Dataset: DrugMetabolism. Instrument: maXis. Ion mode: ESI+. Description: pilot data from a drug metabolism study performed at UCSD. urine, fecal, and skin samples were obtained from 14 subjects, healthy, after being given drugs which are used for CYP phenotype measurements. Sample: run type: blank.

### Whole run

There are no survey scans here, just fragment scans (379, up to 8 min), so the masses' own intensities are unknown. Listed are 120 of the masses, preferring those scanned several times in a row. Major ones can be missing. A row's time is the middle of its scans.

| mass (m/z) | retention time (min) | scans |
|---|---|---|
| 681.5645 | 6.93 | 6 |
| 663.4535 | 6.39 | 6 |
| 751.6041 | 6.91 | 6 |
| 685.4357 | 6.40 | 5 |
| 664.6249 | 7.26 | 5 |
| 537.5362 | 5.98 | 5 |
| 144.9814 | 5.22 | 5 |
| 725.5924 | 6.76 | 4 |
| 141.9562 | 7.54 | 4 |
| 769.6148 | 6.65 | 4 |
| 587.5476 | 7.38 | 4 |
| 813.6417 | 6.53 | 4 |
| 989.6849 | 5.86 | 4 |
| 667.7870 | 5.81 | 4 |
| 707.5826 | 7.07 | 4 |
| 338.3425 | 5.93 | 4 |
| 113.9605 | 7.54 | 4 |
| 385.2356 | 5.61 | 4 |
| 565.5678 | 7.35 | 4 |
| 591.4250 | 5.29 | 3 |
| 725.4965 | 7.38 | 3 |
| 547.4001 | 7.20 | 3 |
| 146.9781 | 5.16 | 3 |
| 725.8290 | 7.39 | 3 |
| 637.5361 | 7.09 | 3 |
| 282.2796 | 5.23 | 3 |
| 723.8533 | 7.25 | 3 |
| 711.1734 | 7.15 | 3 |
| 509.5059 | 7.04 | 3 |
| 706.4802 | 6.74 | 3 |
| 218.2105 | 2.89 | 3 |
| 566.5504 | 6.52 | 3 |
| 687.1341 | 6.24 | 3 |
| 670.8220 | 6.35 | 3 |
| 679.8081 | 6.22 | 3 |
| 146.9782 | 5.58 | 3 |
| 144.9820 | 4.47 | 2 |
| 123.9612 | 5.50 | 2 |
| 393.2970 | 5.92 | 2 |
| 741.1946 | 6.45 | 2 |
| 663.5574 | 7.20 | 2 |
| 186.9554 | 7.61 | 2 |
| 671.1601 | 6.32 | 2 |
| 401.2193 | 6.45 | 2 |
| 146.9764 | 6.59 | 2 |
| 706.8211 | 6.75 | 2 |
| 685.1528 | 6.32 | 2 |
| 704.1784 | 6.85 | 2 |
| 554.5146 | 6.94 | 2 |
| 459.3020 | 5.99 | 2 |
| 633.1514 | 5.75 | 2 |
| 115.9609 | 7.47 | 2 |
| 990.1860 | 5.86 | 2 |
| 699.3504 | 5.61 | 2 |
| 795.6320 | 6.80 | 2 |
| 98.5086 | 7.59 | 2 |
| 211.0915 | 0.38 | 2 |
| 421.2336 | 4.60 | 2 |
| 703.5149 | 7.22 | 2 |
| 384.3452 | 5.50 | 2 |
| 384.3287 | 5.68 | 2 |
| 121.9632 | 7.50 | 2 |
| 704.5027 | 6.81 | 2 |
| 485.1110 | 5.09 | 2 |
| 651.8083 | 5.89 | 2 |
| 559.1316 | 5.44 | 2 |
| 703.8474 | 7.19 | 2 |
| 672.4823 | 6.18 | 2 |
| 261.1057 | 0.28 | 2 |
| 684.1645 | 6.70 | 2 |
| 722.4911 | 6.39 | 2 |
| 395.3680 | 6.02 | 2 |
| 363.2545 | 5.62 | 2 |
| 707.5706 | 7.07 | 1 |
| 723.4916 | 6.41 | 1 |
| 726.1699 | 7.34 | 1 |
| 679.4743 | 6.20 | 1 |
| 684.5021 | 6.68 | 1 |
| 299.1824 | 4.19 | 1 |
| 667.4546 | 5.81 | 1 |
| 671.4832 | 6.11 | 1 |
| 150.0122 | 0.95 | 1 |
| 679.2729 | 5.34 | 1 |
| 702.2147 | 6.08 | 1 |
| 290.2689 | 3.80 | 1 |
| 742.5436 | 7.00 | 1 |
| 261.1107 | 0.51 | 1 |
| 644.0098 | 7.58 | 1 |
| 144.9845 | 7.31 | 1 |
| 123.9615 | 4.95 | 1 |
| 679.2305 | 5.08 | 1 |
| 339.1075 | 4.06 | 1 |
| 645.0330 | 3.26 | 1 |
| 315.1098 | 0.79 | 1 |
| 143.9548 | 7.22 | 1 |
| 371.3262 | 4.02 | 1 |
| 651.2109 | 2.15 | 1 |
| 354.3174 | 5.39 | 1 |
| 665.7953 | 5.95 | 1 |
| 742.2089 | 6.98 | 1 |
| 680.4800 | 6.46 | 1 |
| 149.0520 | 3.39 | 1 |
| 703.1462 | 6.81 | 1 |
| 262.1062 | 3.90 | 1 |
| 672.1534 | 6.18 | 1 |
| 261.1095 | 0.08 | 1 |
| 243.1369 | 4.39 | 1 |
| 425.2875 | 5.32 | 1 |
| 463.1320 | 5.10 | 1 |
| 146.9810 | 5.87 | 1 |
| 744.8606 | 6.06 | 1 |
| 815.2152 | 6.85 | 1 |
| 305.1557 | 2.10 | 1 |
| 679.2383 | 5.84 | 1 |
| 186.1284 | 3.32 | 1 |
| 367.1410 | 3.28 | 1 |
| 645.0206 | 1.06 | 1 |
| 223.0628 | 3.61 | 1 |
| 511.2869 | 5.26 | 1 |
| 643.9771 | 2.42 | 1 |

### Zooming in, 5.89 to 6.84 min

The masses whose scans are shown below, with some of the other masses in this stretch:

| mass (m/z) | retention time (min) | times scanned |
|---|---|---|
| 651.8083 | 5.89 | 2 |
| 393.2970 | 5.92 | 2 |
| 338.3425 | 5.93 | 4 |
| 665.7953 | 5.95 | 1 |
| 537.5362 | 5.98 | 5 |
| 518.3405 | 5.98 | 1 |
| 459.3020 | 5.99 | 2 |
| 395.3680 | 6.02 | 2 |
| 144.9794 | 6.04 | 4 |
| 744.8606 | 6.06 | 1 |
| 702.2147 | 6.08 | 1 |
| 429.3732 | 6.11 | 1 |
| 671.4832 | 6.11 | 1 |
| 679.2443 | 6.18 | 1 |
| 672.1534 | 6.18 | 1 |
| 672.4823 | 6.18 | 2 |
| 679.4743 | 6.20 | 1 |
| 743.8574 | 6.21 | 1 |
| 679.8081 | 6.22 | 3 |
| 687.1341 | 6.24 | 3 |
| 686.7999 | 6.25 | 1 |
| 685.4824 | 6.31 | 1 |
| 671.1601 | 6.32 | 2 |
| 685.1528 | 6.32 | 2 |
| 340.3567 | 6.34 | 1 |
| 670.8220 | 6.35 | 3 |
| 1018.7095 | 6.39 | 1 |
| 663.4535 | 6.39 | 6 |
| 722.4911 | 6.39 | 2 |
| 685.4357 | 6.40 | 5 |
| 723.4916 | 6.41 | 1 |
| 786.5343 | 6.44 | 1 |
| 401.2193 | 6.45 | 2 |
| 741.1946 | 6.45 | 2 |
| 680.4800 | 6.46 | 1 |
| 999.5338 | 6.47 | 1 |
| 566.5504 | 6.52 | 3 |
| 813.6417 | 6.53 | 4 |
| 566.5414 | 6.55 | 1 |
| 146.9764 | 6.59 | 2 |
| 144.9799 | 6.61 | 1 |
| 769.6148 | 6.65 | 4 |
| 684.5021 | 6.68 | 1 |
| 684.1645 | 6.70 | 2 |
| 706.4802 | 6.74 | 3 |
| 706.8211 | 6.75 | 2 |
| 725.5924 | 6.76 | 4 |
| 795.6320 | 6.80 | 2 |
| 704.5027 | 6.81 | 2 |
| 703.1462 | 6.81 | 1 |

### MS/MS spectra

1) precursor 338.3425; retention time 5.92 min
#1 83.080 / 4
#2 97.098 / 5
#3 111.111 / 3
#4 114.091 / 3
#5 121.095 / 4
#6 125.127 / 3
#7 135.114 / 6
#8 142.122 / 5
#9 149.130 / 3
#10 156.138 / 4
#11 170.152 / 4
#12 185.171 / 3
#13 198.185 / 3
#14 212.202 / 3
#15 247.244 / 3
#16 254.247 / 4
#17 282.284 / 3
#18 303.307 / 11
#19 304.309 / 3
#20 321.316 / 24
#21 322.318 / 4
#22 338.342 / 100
Likely the lipid FA 22:1 amide (C22H43NO, [M+H]+).

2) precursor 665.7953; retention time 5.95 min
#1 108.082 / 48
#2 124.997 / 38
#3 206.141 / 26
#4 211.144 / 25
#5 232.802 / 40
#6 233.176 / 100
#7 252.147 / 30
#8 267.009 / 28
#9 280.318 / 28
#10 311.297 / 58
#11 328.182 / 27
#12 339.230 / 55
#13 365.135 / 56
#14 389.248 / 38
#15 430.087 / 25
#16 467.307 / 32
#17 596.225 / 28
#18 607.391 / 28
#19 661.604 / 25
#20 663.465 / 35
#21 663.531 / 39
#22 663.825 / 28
Low-mass fragments fit 108.082 C7H10N+.

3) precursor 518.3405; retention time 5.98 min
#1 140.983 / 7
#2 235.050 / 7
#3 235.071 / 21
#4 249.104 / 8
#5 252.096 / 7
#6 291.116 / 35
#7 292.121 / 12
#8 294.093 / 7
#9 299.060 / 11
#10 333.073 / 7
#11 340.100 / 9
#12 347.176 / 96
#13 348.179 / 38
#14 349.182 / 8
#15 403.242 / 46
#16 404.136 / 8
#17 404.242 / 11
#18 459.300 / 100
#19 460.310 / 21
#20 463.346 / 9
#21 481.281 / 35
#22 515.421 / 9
Ion formula probably C30H49NO4P+. Confidence 0.74.
Annotated peaks: 235.050 C12H12O3P+ | 291.116 C16H20O3P+ | 347.176 C20H28O3P+ | 459.300 C28H44O3P+

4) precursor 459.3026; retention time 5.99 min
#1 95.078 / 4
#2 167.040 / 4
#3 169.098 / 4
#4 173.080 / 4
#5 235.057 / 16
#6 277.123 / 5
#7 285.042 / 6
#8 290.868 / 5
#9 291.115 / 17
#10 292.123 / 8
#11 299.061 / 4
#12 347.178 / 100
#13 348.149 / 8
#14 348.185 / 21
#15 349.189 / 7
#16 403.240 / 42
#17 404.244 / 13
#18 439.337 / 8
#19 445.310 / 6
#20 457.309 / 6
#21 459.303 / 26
[M+H]+ of C28H43O3P; best candidate, uncertain: bis(2,4-ditert-butylphenyl) hydrogen phosphite, CC(C)(C)c1ccc(OP(O)Oc2ccc(C(C)(C)C)cc2C(C)(C)C)c(C(C)(C)C)c1. Confidence 0.51.
Annotated peaks: 169.098 C6H18O3P+ | 291.115 C16H20O3P+ | 347.178 C20H28O3P+ | 403.240 C24H36O3P+ | 459.303 C28H44O3P+ precursor
Structure candidates for C28H43O3P [M+H]+, most likely first: bis(2,4-ditert-butylphenyl) hydrogen phosphite, CC(C)(C)c1ccc(OP(O)Oc2ccc(C(C)(C)C)cc2C(C)(C)C)c(C(C)(C)C)c1, p=51% | bis(2,6-ditert-butylphenyl) hydrogen phosphite, CC(C)(C)c1cccc(C(C)(C)C)c1OP(O)Oc1c(C(C)(C)C)cccc1C(C)(C)C, p=3% | something else, p=46%

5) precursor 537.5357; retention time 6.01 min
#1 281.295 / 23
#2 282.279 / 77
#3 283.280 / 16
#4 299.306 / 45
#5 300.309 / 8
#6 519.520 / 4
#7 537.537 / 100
[M+H]+ of C34H68N2O2; a weak lead is N-[2-(hexadecanoylamino)ethyl]hexadecanamide, CCCCCCCCCCCCCCCC(=O)NCCNC(=O)CCCCCCCCCCCCCCC or something close to it. Confidence 0.66.
Annotated peaks: 281.295 C18H37N2+ | 282.279 C18H36NO+ | 299.306 C18H39N2O+ | 519.520 C34H67N2O+ | 537.537 C34H69N2O2+ precursor

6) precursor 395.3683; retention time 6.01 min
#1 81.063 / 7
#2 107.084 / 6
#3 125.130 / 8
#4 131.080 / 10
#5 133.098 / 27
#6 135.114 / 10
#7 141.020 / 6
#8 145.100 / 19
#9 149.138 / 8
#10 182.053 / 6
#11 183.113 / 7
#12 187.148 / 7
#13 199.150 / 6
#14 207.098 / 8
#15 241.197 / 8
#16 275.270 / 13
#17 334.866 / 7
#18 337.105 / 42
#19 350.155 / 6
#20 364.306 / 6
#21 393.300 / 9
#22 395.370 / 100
Ion formula probably C29H47+. This scan alone may not settle the call.

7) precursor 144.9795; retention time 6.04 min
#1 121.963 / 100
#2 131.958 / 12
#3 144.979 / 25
Likely inorganic or metal-containing ion. This scan alone may not settle the call. Confidence 0.66.

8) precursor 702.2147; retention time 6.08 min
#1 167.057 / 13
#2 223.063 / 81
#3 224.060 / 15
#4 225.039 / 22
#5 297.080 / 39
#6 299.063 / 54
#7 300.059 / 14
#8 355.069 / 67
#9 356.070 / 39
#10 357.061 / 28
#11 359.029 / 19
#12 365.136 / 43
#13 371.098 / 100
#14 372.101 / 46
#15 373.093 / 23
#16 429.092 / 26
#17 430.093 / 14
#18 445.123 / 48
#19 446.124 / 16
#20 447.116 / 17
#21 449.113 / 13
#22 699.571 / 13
Likely siloxane background ion. Confidence 0.95.

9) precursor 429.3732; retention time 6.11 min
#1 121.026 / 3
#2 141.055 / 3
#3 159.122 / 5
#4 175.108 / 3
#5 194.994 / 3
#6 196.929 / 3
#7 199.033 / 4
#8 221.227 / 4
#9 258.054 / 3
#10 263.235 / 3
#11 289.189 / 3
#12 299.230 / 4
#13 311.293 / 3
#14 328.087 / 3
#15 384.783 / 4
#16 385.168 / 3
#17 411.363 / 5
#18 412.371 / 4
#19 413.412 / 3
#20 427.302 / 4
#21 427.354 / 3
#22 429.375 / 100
Ion formula probably C29H49O2+.

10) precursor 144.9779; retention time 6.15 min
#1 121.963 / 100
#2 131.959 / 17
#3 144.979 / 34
Likely inorganic or metal-containing ion. This scan alone may not settle the call. Confidence 0.72.

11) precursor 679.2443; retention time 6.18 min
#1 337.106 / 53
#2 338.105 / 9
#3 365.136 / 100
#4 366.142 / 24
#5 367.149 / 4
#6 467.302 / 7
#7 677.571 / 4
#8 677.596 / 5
Unknown.

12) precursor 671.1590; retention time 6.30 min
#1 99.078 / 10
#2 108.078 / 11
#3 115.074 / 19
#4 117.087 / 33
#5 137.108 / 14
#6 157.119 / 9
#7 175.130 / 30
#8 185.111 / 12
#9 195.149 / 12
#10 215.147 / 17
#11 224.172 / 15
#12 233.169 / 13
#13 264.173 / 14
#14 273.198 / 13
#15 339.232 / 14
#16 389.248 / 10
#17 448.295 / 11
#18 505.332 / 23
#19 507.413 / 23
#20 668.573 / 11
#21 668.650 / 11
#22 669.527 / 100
Low-mass fragments fit 137.108 C8H13N2+.

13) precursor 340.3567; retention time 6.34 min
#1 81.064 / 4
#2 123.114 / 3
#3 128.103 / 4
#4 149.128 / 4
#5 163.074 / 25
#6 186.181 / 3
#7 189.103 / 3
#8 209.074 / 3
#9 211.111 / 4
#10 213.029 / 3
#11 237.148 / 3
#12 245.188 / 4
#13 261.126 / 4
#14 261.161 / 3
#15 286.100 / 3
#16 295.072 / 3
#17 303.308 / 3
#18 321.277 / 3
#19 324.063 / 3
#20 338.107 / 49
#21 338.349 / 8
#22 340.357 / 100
Ion formula probably C22H46NO+. This scan alone may not settle the call.

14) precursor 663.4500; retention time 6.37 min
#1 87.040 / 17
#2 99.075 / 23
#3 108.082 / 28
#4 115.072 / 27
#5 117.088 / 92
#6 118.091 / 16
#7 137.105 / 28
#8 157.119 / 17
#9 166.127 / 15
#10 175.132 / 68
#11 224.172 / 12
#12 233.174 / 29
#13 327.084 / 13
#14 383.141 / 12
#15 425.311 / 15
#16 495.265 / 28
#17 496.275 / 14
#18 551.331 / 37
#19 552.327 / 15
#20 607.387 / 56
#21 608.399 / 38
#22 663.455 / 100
Ion formula C42H64O4P+; adduct and structure open. This scan alone may not settle the call.

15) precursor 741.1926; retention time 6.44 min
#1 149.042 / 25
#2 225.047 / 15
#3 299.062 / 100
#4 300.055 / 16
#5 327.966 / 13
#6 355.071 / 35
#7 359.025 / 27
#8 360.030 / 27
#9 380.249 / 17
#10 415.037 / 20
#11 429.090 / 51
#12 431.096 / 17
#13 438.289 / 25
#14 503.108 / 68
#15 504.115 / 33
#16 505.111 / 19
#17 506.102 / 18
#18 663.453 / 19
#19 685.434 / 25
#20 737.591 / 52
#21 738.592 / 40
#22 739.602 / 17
Likely siloxane background ion. This scan alone may not settle the call. Confidence 0.93.

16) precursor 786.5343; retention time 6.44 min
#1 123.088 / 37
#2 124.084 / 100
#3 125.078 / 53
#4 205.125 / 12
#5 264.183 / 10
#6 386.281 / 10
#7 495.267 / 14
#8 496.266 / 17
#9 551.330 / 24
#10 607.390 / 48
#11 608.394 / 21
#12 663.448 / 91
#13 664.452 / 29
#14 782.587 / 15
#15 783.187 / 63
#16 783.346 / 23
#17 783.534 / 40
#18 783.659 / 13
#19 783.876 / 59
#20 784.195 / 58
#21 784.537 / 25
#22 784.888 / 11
Ion formula probably C42H77NO10P+. This scan alone may not settle the call. Some main peaks are unassigned, so the spectrum may be mixed.

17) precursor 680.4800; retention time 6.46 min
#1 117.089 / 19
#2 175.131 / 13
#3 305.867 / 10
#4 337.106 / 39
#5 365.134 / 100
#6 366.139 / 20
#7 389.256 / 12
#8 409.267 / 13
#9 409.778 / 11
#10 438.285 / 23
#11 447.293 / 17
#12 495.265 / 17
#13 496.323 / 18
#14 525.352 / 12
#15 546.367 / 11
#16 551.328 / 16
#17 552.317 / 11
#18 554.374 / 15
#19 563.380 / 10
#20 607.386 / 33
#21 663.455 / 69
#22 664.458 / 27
Ion formula probably C42H67NO4P+. This scan alone may not settle the call. Confidence 0.83.
Annotated peaks: 495.265 C30H40O4P+ | 525.352 C33H50O3P+ | 546.367 C32H53NO4P+ | 551.328 C34H48O4P+ | 552.317 C33H47NO4P+ | 554.374 C34H53NO3P+ | 607.386 C38H56O4P+ | 663.455 C42H64O4P+

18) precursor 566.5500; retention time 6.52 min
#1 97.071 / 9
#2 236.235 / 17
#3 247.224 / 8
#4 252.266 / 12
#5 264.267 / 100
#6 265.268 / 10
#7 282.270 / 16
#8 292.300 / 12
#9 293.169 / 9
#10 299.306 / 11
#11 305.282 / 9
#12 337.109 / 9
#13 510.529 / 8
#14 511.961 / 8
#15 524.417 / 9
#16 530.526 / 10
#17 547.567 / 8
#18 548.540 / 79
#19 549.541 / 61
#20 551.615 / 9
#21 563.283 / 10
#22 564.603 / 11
A weak lead: Cer 36:1;O2, C36H71NO3, [M+H]+. Confidence 0.58.
Annotated peaks: 236.235 C16H30N+ | 247.224 C14H31O3+ | 252.266 C17H34N+ | 264.267 C18H34N+ | 292.300 C20H38N+ | 305.282 C21H37O+ | 530.526 C36H68NO+ | 548.540 C36H70NO2+

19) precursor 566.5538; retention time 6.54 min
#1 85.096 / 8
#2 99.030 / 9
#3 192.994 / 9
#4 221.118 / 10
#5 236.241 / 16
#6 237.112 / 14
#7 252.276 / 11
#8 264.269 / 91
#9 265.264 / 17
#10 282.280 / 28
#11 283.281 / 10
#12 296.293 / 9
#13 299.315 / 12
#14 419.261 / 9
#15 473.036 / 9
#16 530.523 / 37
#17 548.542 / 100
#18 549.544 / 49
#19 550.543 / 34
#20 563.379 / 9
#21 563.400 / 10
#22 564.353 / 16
A weak lead: Cer 36:1;O2, C36H71NO3, [M+H]+. Confidence 0.58.
Annotated peaks: 264.269 C18H34N+ | 282.280 C18H36NO+ | 296.293 C19H38NO+ | 530.523 C36H68NO+ | 548.542 C36H70NO2+

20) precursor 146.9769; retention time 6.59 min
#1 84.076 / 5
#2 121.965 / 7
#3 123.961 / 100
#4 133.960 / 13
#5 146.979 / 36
Likely inorganic or metal-containing ion. Confidence 0.80.

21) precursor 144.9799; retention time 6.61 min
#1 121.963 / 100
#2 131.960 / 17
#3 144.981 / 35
Likely inorganic or metal-containing ion. This scan alone may not settle the call. Confidence 0.70.

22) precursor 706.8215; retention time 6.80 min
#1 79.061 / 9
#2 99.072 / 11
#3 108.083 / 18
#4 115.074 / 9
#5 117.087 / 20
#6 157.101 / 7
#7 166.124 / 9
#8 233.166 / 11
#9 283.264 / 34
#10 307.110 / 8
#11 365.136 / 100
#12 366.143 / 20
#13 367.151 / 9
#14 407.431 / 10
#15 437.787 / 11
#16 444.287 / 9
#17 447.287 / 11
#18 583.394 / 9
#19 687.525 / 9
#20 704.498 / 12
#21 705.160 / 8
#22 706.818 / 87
Low-mass fragments fit 166.124 C10H16NO+, 157.101 C12H13+.

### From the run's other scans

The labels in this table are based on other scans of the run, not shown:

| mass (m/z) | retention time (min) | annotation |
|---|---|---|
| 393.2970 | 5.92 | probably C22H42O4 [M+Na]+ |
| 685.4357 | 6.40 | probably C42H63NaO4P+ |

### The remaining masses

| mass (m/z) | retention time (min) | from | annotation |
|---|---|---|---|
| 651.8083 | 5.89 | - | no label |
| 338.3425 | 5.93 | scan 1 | likely FA 22:1 amide, C22H43NO [M+H]+, usually a lab contaminant |
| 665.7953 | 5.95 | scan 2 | no label |
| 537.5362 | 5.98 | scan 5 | tentatively N-[2-(hexadecanoylamino)ethyl]hexadecanamide or an isomer, C34H68N2O2 [M+H]+, usually a lab contaminant |
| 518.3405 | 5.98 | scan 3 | tentatively C30H49NO4P+ |
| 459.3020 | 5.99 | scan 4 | tentatively bis(2,4-ditert-butylphenyl) hydrogen phosphite, C28H43O3P [M+H]+, usually a lab contaminant |
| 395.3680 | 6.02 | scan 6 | tentatively C29H47+ |
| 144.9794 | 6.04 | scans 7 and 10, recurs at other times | probably an inorganic or metal-containing ion (perhaps background, or a peak's tail) |
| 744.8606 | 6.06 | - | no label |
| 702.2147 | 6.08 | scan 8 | probably a siloxane background ion |
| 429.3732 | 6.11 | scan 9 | tentatively C29H49O2+ |
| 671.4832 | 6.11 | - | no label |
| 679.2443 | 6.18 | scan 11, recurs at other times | no label (perhaps background, or a peak's tail) |
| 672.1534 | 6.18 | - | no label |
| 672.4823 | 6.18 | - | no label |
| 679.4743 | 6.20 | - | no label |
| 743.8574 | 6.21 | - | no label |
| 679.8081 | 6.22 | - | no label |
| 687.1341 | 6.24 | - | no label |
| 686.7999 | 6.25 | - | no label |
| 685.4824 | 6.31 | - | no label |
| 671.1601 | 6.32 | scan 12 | no label |
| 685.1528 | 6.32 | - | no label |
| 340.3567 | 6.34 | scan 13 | tentatively C22H46NO+ |
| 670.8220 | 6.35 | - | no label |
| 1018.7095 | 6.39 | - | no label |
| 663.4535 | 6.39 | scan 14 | probably C42H64O4P+ |
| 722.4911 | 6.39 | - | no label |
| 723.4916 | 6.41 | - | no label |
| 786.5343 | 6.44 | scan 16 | tentatively C42H77NO10P+ (the spectrum may be mixed) |
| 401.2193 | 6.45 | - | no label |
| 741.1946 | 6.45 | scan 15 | probably a siloxane background ion |
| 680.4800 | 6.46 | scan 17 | tentatively C42H67NO4P+ |
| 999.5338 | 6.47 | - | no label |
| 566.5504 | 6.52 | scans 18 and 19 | tentatively Cer 36:1;O2, C36H71NO3 [M+H]+ |
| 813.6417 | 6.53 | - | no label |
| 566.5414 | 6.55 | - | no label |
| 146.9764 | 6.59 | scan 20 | probably an inorganic or metal-containing ion |
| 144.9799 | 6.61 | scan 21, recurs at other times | probably an inorganic or metal-containing ion (perhaps background, or a peak's tail) |
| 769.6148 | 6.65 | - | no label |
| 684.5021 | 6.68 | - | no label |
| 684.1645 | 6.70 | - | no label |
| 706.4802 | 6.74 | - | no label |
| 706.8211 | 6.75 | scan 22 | no label |
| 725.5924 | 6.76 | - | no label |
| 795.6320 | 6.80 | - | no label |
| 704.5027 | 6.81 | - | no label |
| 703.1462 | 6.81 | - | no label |